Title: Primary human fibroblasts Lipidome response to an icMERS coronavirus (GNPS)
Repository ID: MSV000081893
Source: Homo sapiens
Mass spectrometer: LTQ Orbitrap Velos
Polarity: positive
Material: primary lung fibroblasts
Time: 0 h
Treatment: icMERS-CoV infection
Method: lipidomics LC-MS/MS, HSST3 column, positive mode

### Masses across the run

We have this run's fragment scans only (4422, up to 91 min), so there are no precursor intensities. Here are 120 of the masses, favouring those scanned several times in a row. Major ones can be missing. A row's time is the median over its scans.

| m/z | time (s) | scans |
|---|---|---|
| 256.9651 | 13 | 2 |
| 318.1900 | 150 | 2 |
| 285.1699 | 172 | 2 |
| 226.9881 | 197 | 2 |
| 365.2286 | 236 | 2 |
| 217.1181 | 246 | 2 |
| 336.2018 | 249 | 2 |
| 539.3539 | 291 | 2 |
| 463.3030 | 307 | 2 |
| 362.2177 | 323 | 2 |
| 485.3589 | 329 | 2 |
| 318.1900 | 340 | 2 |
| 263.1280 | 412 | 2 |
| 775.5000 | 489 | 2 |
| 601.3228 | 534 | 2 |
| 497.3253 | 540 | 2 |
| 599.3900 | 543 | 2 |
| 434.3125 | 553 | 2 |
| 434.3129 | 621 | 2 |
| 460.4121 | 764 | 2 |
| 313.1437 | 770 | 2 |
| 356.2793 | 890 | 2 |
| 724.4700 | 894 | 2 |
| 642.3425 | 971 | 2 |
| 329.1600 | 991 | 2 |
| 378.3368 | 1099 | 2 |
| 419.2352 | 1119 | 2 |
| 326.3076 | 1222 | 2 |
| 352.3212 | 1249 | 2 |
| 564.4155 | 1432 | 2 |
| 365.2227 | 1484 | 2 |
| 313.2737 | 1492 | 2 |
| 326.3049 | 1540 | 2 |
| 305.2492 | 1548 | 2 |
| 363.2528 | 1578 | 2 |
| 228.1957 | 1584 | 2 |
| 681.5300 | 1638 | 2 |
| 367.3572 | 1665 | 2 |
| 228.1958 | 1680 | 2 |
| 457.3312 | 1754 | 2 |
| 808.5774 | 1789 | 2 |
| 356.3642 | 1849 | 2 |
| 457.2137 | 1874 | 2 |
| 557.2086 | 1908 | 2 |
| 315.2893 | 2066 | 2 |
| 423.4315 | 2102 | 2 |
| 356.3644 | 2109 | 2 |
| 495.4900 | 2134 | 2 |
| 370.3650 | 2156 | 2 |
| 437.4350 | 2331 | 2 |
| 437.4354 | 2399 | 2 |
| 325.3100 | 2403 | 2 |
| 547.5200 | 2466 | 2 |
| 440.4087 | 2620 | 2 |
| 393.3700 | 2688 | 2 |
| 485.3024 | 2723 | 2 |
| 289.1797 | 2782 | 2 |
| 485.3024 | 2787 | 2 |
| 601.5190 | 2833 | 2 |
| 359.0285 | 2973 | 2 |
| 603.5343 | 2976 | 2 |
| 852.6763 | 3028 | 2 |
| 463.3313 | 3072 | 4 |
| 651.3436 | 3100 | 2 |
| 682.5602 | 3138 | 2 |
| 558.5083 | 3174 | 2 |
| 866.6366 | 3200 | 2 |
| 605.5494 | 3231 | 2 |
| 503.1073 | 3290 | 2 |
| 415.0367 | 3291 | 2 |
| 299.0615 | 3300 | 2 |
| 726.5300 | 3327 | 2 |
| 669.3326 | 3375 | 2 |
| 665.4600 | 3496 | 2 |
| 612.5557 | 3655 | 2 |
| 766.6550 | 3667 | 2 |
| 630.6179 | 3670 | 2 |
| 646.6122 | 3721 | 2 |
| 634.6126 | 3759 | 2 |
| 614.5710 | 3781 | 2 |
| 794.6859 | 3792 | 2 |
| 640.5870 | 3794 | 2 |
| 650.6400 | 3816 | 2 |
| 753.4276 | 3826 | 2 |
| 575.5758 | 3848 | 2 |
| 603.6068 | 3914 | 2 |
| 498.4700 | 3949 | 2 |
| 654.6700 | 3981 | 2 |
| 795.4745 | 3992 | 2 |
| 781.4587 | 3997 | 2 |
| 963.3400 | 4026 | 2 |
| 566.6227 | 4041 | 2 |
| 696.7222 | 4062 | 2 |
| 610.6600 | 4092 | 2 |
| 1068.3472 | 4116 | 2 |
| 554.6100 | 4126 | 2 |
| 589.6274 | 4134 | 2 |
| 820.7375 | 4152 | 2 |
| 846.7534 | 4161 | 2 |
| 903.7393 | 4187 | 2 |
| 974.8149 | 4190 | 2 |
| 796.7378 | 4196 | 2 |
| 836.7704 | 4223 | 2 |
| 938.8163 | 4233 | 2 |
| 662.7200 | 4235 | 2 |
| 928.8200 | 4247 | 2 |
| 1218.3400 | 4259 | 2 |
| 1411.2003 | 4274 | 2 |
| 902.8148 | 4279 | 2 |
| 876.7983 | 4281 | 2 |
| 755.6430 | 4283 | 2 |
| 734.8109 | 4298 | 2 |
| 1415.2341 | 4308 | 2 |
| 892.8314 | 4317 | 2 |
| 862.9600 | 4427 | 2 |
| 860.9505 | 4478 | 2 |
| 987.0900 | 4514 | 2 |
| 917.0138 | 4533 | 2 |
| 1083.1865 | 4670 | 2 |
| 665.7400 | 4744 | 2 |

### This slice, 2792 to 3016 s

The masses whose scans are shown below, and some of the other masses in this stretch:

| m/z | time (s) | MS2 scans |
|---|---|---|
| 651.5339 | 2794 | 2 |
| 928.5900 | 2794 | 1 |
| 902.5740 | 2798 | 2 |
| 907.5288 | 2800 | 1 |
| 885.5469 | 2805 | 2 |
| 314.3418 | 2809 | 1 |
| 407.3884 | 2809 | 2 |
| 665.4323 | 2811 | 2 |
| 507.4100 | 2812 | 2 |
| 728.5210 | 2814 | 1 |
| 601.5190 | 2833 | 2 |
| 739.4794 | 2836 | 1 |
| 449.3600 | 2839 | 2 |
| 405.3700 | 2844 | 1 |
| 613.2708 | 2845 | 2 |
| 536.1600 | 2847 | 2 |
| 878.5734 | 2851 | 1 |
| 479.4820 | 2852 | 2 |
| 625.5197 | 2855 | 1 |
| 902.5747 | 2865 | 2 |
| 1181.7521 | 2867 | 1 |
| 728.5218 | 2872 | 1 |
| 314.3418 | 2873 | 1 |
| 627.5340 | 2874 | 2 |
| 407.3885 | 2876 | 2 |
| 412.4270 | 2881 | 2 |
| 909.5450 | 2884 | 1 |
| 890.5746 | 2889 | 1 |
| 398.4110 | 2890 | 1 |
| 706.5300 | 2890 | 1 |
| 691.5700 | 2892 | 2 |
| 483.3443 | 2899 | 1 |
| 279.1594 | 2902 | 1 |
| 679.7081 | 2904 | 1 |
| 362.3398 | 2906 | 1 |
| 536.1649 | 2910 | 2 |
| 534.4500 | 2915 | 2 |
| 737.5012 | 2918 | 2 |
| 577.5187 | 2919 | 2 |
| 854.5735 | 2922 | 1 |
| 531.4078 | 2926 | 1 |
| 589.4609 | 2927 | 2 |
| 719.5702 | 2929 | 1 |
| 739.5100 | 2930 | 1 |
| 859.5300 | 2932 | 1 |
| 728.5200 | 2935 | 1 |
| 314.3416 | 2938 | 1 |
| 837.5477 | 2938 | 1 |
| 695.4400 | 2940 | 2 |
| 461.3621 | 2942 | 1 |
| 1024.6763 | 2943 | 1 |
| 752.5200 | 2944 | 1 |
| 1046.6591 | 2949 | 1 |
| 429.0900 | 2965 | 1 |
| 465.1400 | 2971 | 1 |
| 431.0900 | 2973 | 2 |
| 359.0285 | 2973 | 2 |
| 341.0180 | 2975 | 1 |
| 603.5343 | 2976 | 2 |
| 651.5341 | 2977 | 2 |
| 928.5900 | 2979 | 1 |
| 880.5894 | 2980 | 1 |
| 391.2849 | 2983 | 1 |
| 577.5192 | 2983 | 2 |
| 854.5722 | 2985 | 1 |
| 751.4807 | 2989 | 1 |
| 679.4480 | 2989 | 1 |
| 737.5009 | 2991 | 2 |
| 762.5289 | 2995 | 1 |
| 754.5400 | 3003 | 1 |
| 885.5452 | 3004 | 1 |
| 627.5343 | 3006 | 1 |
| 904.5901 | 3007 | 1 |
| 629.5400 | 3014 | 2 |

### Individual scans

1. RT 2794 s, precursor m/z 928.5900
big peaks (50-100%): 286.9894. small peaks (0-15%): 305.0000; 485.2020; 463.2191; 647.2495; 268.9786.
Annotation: Tentatively the lipid PI 40:6 (C49H83O13P, [M+NH4]+). This scan alone may not settle the call.

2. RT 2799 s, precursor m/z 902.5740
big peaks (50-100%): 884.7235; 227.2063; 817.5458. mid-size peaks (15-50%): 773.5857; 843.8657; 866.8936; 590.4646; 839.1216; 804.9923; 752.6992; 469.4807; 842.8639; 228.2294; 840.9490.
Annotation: Ion formula probably C47H85NO13P+.

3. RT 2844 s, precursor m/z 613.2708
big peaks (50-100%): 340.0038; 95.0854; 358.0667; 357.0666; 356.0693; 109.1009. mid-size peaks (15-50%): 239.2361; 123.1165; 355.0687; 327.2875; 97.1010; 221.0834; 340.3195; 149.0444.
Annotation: By mass alone: 123.1165 C9H15+, 109.1009 C8H13+, 97.1010 C7H13+, 95.0854 C7H11+. No confident formula. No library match.

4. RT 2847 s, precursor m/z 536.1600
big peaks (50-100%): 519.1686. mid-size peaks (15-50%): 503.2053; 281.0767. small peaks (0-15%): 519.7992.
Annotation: Reads as siloxane background ion. This scan alone may not settle the call.

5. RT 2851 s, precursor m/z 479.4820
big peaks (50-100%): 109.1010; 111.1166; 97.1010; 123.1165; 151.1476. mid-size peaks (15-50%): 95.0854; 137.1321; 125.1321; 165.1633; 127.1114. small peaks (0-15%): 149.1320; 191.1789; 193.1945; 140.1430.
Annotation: Ion formula probably C32H63O2+. This scan alone may not settle the call.
Annotated peaks: 193.1945 = C14H25+ | 191.1789 = C14H23+ | 165.1633 = C12H21+ | 151.1476 = C11H19+ | 149.1320 = C11H17+ | 137.1321 = C10H17+ | 127.1114 = C8H15O+ | 125.1321 = C9H17+ | 123.1165 = C9H15+ | 111.1166 = C8H15+ | 109.1010 = C8H13+ | 97.1010 = C7H13+ | 95.0854 = C7H11+

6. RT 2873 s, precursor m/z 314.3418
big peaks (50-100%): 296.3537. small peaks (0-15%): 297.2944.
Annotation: Ion formula probably C20H44NO+. Much of the strong signal is not assigned to this ion.

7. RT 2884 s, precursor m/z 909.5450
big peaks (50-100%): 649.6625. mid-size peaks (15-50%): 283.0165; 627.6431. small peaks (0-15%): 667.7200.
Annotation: Ion formula probably C47H83NaO13P+. Much of the strong signal is not assigned to this ion.

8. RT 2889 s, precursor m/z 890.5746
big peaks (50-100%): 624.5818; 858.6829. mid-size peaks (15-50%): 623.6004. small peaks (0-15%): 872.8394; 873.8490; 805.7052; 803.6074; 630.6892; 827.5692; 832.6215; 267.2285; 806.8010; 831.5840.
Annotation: Ion formula probably C46H85NO13P+.
Annotated peaks: 623.6004 = C43H77NO+•

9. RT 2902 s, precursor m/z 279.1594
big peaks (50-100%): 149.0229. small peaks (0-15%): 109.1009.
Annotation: Tentatively Dibutyl phthalate, CCCCOC(=O)c1ccccc1C(=O)OCCCC or a related isomer (C16H22O4, [M+H]+). Class: Benzene and substituted derivatives.
Annotated peaks: 149.0229 = C8H5O3+ loss of C8H18O

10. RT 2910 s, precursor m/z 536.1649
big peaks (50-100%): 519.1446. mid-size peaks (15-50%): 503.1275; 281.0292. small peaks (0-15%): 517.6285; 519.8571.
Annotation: Reads as siloxane background ion. This scan alone may not settle the call.

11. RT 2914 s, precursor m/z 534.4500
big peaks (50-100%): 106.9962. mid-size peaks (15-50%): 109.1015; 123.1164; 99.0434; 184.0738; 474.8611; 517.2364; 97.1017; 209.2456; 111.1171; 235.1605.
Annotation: By mass alone: 123.1164 C9H15+, 111.1171 C8H15+, 109.1015 C8H13+, 97.1017 C7H13+. No confident formula. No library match.

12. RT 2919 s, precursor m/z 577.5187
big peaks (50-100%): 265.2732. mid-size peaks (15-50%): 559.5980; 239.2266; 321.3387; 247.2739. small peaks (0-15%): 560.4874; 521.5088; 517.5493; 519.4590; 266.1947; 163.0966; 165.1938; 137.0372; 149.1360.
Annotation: Ion formula C37H69O4+; adduct and structure open. This scan alone may not settle the call.

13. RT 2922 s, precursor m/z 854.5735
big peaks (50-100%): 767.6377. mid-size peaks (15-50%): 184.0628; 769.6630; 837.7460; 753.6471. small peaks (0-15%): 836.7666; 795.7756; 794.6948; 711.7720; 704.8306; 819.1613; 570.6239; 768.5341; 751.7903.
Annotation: Ion formula probably C50H81NO8P+. This scan alone may not settle the call. Much of the strong signal is not assigned to this ion.

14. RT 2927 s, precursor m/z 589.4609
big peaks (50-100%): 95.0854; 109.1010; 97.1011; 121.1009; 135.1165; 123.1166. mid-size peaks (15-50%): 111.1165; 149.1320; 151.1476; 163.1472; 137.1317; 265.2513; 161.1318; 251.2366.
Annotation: By mass alone: 163.1472 C12H19+, 161.1318 C12H17+, 151.1476 C11H19+, 149.1320 C11H17+, 137.1317 C10H17+, 135.1165 C10H15+, 123.1166 C9H15+, 121.1009 C9H13+, 111.1165 C8H15+, 109.1010 C8H13+, 97.1011 C7H13+, 95.0854 C7H11+. Ranked ion formulas (unconfirmed): C40H61O3+ 0.42; C33H66O6P+ 0.13. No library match.

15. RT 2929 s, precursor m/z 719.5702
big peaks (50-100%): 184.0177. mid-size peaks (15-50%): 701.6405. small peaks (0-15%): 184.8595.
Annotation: Ion formula probably C39H80N2O7P+.

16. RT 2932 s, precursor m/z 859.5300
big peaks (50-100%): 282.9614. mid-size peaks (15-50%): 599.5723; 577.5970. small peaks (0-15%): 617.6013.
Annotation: C43H81NaO13P+; most likely C43H81O13P as [M+Na]+. No structure assigned. Class: Glycerophospholipids. This scan alone may not settle the call.

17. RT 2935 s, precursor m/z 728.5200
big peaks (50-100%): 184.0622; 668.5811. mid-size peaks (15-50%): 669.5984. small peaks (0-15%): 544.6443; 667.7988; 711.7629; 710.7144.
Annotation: Ion formula probably C40H75NO8P+. This scan alone may not settle the call.

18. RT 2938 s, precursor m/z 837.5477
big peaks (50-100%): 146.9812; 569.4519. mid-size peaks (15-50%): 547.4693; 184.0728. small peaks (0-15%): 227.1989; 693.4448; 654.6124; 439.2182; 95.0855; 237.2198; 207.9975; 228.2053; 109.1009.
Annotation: Ion formula probably C43H82O13P+. Another ion of the same compound would help confirm this.
Annotated peaks: 569.4519 = C30H66O7P+ | 547.4693 = C35H63O4+ | 227.1989 = C14H27O2+

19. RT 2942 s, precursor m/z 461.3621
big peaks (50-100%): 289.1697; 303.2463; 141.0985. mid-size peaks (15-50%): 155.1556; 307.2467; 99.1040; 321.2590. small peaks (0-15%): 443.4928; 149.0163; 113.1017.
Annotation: Ion formula probably C29H49O4+. This scan alone may not settle the call. Much of the strong signal is not assigned to this ion.

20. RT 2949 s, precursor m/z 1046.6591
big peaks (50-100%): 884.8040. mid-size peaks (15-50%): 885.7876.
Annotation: Ion formula probably C52H97NNaO18+. This scan alone may not settle the call.

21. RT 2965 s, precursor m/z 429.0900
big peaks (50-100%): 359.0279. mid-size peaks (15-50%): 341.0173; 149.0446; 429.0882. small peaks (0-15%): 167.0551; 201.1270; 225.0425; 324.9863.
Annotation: Reads as siloxane background ion.

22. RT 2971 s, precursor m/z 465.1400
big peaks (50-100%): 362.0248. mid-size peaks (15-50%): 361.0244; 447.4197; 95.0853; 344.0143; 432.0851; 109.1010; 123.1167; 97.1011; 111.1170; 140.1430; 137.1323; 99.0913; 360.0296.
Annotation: By mass alone: 140.1430 C9H18N+, 137.1323 C10H17+, 123.1167 C9H15+, 111.1170 C8H15+, 109.1010 C8H13+, 99.0913 C5H11N2+, 97.1011 C7H13+, 95.0853 C7H11+. No confident formula. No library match.

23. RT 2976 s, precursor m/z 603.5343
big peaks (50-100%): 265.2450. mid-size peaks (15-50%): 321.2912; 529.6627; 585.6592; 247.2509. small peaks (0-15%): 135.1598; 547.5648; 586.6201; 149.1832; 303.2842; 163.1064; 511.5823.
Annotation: Ion formula C39H71O4+; adduct and structure open. This scan alone may not settle the call.

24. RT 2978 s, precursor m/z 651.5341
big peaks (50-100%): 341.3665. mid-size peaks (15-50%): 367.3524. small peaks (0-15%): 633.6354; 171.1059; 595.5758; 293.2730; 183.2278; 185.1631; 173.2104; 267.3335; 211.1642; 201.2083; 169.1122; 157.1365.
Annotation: Ion formula C43H71O4+; adduct and structure open. This scan alone may not settle the call. Much of the strong signal is not assigned to this ion.

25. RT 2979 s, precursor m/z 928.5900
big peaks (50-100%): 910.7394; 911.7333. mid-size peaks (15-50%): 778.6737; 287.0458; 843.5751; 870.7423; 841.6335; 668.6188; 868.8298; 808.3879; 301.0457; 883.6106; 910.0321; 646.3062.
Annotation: Ion formula probably C49H87NO13P+. Much of the strong signal is not assigned to this ion.

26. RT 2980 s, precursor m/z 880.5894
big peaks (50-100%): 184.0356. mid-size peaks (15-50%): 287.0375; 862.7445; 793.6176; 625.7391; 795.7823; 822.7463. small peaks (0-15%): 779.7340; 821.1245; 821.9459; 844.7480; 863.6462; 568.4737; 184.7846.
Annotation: Ion formula probably C45H87NO13P+.

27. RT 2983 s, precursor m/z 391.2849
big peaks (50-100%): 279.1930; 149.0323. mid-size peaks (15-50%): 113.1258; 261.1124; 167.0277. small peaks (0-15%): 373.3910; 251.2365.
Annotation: Ion formula probably C24H39O4+. Much of the strong signal is not assigned to this ion.

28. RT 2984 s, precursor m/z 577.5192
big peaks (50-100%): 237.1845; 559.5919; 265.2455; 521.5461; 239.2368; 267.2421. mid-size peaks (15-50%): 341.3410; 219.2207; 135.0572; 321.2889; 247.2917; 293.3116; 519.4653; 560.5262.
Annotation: Ion formula probably C37H69O4+.

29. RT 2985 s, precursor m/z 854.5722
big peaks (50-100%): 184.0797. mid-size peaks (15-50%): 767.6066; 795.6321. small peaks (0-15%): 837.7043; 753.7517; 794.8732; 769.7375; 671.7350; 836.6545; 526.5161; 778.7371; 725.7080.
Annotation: Ion formula probably C50H81NO8P+. This scan alone may not settle the call. Much of the strong signal is not assigned to this ion.

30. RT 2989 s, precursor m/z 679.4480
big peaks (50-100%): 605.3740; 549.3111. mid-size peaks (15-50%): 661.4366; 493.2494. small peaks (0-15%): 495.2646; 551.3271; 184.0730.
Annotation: Precursor loses H2O to 661.4366. Ranked ion formulas (unconfirmed): C42H64O5P+ 0.29. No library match.

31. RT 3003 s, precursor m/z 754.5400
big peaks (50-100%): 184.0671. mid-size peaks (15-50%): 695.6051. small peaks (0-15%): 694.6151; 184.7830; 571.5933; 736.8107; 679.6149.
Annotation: Ion formula probably C42H77NO8P+. Much of the strong signal is not assigned to this ion.

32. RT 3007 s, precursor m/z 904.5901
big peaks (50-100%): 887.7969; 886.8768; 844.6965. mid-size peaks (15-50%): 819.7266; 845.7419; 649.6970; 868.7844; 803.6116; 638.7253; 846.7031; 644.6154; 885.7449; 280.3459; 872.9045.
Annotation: Ion formula probably C47H87NO13P+. Much of the strong signal is not assigned to this ion.

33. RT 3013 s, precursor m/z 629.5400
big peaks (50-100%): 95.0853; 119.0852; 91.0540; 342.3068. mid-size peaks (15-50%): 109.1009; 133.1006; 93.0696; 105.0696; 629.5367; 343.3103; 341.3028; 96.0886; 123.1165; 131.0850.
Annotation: By mass alone: 133.1006 C10H13+, 131.0850 C10H11+, 123.1165 C9H15+, 119.0852 C9H11+, 109.1009 C8H13+, 105.0696 C8H9+, 95.0853 C7H11+, 93.0696 C7H9+, 91.0540 C7H7+. Commonly read as 91.0540 (benzyl or tropylium), though other structures fit. No confident formula. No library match.

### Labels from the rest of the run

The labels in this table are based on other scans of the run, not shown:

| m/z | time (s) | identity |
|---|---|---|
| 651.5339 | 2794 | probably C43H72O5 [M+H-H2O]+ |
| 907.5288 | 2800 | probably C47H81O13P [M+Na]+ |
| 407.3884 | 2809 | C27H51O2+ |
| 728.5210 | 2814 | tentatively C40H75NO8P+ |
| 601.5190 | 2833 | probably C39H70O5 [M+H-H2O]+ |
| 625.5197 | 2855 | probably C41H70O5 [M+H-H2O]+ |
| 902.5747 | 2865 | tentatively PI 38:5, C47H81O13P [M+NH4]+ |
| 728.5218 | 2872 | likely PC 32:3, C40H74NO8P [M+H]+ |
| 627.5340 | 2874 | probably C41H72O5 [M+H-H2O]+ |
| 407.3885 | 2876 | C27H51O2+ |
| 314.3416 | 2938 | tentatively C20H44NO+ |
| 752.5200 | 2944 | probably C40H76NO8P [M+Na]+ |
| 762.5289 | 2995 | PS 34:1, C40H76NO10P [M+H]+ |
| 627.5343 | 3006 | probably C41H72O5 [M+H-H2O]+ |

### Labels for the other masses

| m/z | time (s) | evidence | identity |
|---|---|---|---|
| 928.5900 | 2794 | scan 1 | tentatively PI 40:6, C49H83O13P [M+NH4]+ |
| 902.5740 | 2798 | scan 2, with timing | probably [M+NH4]+ of the molecule that gives 907.5288 (C47H81O13P) |
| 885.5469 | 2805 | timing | probably [M+H]+ of the molecule that gives 907.5288 (C47H81O13P) |
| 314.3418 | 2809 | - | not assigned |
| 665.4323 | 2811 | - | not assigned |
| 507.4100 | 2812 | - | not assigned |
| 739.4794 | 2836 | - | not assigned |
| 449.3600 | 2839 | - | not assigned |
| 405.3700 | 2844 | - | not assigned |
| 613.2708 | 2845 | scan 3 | not assigned |
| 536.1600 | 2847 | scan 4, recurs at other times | probably a siloxane background ion (perhaps background, or a peak's tail) |
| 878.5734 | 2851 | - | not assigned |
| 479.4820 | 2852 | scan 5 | tentatively C32H63O2+ |
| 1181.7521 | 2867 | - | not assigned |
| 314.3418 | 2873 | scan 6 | tentatively C20H44NO+ (the spectrum may be mixed) |
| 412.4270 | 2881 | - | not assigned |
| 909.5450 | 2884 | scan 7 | tentatively C47H83NaO13P+ (the spectrum may be mixed) |
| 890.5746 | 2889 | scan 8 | tentatively C46H85NO13P+ |
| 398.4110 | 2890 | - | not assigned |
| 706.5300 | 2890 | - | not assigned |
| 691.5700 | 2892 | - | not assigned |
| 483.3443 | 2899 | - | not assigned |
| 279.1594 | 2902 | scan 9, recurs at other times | tentatively Dibutyl phthalate or an isomer, C16H22O4 [M+H]+, usually a lab contaminant (perhaps background, or a peak's tail) |
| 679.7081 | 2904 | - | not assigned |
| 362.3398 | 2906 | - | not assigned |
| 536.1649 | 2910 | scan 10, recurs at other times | probably a siloxane background ion (perhaps background, or a peak's tail) |
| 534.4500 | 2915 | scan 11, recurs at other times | not assigned (perhaps background, or a peak's tail) |
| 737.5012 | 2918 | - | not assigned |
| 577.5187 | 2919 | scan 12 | probably C37H69O4+ |
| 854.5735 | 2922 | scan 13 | tentatively C50H81NO8P+ (the spectrum may be mixed) |
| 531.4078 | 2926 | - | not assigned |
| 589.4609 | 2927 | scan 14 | not assigned |
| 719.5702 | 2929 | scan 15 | tentatively C39H80N2O7P+ |
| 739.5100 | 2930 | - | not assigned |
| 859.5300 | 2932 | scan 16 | probably C43H81O13P [M+Na]+ |
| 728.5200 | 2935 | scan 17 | tentatively C40H75NO8P+ |
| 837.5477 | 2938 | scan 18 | tentatively C43H82O13P+ |
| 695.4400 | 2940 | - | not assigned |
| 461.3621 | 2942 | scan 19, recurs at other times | tentatively C29H49O4+ (the spectrum may be mixed) (perhaps background, or a peak's tail) |
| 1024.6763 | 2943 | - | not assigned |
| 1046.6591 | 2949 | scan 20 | tentatively C52H97NNaO18+ |
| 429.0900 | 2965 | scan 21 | probably a siloxane background ion |
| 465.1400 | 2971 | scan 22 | not assigned |
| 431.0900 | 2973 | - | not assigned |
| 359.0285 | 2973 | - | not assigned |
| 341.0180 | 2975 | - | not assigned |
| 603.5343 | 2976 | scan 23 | probably C39H71O4+ |
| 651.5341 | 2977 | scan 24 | probably C43H71O4+ (the spectrum may be mixed) |
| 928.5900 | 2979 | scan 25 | tentatively C49H87NO13P+ (the spectrum may be mixed) |
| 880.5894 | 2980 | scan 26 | tentatively C45H87NO13P+ |
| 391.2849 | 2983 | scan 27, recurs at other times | tentatively C24H39O4+ (the spectrum may be mixed) (perhaps background, or a peak's tail) |
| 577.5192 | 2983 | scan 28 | tentatively C37H69O4+ |
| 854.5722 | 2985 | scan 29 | tentatively C50H81NO8P+ (the spectrum may be mixed) |
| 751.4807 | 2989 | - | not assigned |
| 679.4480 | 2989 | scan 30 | not assigned |
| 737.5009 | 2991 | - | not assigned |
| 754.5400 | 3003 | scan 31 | tentatively C42H77NO8P+ (the spectrum may be mixed) |
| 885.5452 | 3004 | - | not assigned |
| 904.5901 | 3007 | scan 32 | tentatively C47H87NO13P+ (the spectrum may be mixed) |
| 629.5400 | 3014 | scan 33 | not assigned |

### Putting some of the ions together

- At 2800 s, 3 masses probably come from one molecule, C47H81O13P: 907.5288 [M+Na]+, 885.5469 [M+H]+ and 902.5740 [M+NH4]+.